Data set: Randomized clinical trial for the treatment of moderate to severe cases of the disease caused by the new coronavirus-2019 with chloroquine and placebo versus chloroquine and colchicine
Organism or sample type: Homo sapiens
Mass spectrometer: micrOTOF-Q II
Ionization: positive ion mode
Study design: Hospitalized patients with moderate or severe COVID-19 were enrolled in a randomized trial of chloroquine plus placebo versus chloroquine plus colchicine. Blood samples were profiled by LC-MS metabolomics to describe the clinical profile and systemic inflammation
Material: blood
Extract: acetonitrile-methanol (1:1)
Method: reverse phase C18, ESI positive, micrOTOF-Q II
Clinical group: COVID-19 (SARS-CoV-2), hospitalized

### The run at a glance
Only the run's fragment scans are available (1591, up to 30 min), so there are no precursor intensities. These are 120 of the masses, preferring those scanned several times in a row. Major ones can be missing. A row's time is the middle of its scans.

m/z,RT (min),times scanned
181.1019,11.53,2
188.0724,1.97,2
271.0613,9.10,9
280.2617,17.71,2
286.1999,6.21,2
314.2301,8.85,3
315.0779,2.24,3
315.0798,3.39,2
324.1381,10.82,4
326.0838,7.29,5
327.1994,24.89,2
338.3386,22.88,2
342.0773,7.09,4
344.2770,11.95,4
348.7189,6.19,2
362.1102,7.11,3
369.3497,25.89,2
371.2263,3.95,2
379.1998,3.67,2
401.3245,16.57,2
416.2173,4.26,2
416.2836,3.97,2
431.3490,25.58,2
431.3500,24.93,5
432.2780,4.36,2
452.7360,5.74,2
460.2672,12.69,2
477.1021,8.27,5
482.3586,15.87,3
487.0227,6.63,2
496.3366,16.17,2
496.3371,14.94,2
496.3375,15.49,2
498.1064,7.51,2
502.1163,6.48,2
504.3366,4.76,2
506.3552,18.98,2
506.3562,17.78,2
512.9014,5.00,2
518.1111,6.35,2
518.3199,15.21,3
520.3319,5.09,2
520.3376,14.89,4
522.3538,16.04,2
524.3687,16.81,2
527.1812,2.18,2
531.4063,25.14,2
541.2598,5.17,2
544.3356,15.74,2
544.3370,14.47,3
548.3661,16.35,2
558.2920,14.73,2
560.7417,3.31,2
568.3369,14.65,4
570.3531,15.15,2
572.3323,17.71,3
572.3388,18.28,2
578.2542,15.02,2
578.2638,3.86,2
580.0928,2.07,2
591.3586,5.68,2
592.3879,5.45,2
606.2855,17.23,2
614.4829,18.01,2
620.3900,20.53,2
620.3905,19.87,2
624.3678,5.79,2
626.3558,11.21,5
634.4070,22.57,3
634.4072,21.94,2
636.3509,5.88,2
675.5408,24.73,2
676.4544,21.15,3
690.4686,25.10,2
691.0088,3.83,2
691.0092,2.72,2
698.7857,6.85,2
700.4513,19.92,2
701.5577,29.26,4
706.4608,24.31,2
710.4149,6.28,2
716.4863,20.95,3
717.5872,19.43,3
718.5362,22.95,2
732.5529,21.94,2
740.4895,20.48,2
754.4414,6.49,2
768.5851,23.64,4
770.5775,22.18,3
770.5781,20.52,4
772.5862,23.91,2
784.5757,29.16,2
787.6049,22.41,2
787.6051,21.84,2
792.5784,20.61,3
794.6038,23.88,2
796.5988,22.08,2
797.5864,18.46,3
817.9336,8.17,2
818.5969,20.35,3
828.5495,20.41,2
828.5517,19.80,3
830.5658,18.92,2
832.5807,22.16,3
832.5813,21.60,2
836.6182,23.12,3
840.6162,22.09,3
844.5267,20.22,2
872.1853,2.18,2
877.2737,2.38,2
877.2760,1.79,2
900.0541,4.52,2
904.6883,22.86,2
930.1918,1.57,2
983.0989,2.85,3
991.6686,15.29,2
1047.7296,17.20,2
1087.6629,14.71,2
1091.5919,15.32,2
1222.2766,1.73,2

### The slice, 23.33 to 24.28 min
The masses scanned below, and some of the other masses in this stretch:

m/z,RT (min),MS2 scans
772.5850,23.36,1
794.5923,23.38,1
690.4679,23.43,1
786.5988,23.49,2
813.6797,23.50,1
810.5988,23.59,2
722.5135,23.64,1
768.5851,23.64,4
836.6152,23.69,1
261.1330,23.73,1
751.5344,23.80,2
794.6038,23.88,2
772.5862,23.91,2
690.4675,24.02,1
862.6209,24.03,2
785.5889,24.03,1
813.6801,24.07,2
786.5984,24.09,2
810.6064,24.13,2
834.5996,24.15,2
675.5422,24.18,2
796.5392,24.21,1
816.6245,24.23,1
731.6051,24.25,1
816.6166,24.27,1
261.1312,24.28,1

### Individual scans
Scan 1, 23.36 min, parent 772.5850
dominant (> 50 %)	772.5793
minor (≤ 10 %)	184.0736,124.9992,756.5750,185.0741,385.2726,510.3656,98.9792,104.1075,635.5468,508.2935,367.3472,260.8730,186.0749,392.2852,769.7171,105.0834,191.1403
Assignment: The ion is C43H83NO8P+.
Assigned peaks:
772.5793 = C43H83NO8P+ (precursor)
124.9992 = C2H6O4P+
104.1075 = C5H14NO+

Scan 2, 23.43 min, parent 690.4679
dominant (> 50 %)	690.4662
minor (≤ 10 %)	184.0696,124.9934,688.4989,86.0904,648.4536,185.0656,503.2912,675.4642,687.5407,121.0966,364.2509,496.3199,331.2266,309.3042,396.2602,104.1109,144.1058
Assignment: Precursor loses C2H2O to 648.4536.

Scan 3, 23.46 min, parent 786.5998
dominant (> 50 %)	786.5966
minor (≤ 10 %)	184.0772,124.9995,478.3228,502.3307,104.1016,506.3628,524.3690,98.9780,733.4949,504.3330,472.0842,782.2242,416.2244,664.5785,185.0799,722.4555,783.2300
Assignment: Ion formula probably C44H85NO8P+.

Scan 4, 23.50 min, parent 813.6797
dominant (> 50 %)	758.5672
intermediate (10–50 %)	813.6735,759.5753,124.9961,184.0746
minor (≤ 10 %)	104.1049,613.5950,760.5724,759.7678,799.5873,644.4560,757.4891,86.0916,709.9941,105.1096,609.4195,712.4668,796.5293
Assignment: Ion formula probably C47H94N2O6P+. Some main peaks are unassigned, so the spectrum may be mixed.

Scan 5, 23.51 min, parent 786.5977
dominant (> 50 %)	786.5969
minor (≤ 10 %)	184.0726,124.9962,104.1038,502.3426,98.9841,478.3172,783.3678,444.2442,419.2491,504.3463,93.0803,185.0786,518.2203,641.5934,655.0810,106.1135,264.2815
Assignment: [M+H]+ of PC 36:2, C44H84NO8P (rule-based lipid annotation).
Assigned peaks:
786.5969 = C44H85NO8P+ (precursor)
184.0726 = C5H15NO4P+
98.9841 = H4O4P+

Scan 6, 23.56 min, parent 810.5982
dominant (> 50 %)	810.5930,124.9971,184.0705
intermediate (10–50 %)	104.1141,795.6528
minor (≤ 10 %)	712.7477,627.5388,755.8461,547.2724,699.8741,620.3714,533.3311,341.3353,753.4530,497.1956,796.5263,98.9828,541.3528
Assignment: [M+H]+ of PC 38:4, C46H84NO8P (rule-based lipid annotation).
Assigned peaks:
810.5930 = C46H85NO8P+ (precursor)
98.9828 = H4O4P+

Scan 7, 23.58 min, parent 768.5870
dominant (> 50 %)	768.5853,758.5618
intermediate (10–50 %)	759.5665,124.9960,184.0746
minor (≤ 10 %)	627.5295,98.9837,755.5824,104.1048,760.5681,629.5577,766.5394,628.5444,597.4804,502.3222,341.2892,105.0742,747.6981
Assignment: Ion formula probably C44H83NO7P+.

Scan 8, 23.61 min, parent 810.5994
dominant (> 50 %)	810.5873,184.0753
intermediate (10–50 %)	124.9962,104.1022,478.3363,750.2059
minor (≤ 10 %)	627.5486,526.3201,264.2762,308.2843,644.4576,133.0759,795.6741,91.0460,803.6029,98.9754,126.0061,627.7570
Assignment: Likely formula C46H84NO8P ([M+H]+, ion C46H85NO8P+). Likely class: Glycerophospholipids.
Assigned peaks:
644.4576 = C35H67NO7P+
184.0753 = C12H10NO+

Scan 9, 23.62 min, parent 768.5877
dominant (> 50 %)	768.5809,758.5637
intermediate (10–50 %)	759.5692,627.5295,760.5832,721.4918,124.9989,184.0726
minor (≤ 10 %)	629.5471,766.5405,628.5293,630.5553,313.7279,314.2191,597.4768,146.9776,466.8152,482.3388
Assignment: Ion formula probably C44H83NO7P+. Some main peaks are unassigned, so the spectrum may be mixed.

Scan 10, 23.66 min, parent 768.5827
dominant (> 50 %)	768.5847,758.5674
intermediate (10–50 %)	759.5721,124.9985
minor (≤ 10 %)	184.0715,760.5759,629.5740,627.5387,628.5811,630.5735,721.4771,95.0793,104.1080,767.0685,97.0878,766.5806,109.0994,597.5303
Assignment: Ion formula probably C44H83NO7P+. This scan alone may not settle the call.

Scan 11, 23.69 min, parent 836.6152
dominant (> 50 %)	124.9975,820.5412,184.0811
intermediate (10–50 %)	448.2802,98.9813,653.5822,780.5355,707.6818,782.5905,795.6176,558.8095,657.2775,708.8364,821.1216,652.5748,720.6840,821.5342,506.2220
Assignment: Ion formula probably C48H87NO8P+. Some main peaks are unassigned, so the spectrum may be mixed.

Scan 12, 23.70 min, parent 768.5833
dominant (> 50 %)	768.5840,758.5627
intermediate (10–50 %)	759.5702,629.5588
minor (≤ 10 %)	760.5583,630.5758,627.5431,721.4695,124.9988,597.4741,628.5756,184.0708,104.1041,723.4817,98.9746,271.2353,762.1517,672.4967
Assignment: Ion formula probably C44H83NO7P+. This scan alone may not settle the call. Some main peaks are unassigned, so the spectrum may be mixed.

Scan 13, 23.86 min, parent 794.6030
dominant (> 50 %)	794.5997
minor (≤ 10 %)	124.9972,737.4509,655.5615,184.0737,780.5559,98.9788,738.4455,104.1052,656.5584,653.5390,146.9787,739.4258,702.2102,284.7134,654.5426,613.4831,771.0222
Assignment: Ion formula probably C46H85NO7P+.

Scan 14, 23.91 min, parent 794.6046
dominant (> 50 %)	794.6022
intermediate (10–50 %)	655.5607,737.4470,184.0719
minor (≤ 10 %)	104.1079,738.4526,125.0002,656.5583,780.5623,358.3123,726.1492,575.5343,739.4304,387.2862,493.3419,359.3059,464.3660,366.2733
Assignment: ether phosphatidylcholine; PC O-38:5; C46H84NO7P; [M+H]+.
Assigned peaks:
794.6022 = C46H85NO7P+ (precursor)
656.5583 = C42H74NO4+
493.3419 = C29H50O4P+
387.2862 = C25H39O3+
366.2733 = C18H41NO4P+
358.3123 = C24H40NO+
184.0719 = C5H15NO4P+
125.0002 = C2H6O4P+
104.1079 = C5H14NO+

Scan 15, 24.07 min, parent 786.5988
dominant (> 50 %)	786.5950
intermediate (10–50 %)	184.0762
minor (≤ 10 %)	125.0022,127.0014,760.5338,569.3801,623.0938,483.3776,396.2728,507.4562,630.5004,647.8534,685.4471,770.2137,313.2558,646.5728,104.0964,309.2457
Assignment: Ion formula probably C44H85NO8P+.
Assigned peaks:
786.5950 = C44H85NO8P+ (precursor)
483.3776 = C25H56O6P+
396.2728 = C22H38NO5+
184.0762 = C12H10NO+
127.0014 = C5H3O4+

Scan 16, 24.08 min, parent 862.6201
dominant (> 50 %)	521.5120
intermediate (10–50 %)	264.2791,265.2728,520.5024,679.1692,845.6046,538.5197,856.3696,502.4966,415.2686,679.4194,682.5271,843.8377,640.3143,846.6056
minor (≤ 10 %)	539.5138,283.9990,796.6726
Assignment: Probably Hex2Cer 34:1;O2, C46H87NO13, as [M+H]+.
Assigned peaks:
682.5271 = C39H72NO8+
679.4194 = C34H63O13+
538.5197 = C34H68NO3+
520.5024 = C34H66NO2+
502.4966 = C34H64NO+
415.2686 = C22H39O7+

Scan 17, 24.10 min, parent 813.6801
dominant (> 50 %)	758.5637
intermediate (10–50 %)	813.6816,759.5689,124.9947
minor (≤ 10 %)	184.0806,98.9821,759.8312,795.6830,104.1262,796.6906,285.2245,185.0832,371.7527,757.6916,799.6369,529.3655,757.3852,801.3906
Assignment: Ion formula probably C47H94N2O6P+. Some main peaks are unassigned, so the spectrum may be mixed.

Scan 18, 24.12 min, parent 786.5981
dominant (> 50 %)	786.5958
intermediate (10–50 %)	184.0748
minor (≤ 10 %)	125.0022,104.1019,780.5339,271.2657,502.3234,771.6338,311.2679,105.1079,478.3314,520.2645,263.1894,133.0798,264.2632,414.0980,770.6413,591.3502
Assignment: Lipid: PC 36:2 (C44H84NO8P, [M+H]+).
Assigned peaks:
786.5958 = C44H85NO8P+ (precursor)
502.3234 = C26H49NO6P+
184.0748 = C12H10NO+

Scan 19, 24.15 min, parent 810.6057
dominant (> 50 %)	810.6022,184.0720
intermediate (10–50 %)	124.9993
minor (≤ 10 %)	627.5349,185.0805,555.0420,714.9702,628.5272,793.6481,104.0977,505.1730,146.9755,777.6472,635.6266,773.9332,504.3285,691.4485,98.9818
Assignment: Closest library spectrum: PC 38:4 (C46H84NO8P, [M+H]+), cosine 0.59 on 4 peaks; too weak to name it.

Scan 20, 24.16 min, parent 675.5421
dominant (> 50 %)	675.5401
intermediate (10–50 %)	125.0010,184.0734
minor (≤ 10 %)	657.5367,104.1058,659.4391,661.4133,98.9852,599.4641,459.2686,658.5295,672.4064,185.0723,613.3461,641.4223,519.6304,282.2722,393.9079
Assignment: Lipid: SM 32:1;O2 (C37H75N2O6P, [M+H]+).
Assigned peaks:
675.5401 = C37H76N2O6P+ (precursor)
657.5367 = C37H74N2O5P+ loss of H2O
125.0010 = C2H6O4P+
104.1058 = C5H14NO+
98.9852 = H4O4P+

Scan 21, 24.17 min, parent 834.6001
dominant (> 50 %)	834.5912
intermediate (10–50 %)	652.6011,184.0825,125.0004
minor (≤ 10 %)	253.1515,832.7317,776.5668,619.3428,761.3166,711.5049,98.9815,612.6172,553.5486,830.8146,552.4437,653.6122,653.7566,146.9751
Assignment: Ion formula probably C48H85NO8P+. This scan alone may not settle the call.

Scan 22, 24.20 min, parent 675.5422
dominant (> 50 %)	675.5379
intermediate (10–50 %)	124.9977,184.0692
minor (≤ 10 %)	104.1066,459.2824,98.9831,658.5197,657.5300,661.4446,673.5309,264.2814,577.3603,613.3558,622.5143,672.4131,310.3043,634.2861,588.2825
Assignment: Likely formula C37H75N2O6P ([M+H]+, ion C37H76N2O6P+). Likely class: Sphingolipids.
Assigned peaks:
658.5197 = C37H73NO6P+ loss of NH3
657.5300 = C37H74N2O5P+ loss of H2O
622.5143 = C34H73NO6P+ loss of C3H3N
124.9977 = C4HN2O3+
104.1066 = C5H14NO+
98.9831 = H4O4P+

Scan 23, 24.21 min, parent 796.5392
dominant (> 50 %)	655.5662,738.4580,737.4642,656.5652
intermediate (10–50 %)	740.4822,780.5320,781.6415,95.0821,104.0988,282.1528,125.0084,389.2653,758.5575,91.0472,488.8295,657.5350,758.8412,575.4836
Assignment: Precursor loses C4H8 to 740.4822, C3H9N to 737.4642.

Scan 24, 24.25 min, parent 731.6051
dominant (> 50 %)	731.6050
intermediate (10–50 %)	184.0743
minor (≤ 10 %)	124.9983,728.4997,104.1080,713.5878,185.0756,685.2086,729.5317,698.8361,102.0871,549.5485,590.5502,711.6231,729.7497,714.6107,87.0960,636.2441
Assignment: SM 36:1;O2, C41H83N2O6P, [M+H]+; sphingomyelin by its class-specific fragments.
Assigned peaks:
731.6050 = C41H84N2O6P+ (precursor)
713.5878 = C41H82N2O5P+ loss of H2O
590.5502 = C38H72NO3+
104.1080 = C5H14NO+

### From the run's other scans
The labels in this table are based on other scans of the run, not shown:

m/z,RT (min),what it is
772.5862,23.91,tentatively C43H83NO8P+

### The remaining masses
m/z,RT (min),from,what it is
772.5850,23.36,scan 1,C43H83NO8P+
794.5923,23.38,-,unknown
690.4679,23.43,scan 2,unknown
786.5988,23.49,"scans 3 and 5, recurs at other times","PC 36:2, C44H84NO8P [M+H]+ (perhaps background, or a peak's tail)"
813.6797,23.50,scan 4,tentatively C47H94N2O6P+ (the spectrum may be mixed)
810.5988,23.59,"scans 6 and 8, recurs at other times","PC 38:4, C46H84NO8P [M+H]+ (perhaps background, or a peak's tail)"
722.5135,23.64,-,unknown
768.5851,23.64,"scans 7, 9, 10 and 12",tentatively C44H83NO7P+
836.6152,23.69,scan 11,tentatively C48H87NO8P+ (the spectrum may be mixed)
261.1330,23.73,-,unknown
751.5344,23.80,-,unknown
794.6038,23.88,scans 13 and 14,"PC O-38:5, C46H84NO7P [M+H]+"
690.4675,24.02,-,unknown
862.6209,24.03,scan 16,"likely Hex2Cer 34:1;O2, C46H87NO13 [M+H]+"
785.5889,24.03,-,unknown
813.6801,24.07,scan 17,tentatively C47H94N2O6P+ (the spectrum may be mixed)
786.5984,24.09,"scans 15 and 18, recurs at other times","PC 36:2, C44H84NO8P [M+H]+ (perhaps background, or a peak's tail)"
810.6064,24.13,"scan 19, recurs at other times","unknown (perhaps background, or a peak's tail)"
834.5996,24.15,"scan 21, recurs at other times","tentatively C48H85NO8P+ (perhaps background, or a peak's tail)"
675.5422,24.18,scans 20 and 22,"SM 32:1;O2, C37H75N2O6P [M+H]+"
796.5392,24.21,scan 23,unknown
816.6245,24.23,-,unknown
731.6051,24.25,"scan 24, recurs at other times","SM 36:1;O2, C41H83N2O6P [M+H]+ (perhaps background, or a peak's tail)"
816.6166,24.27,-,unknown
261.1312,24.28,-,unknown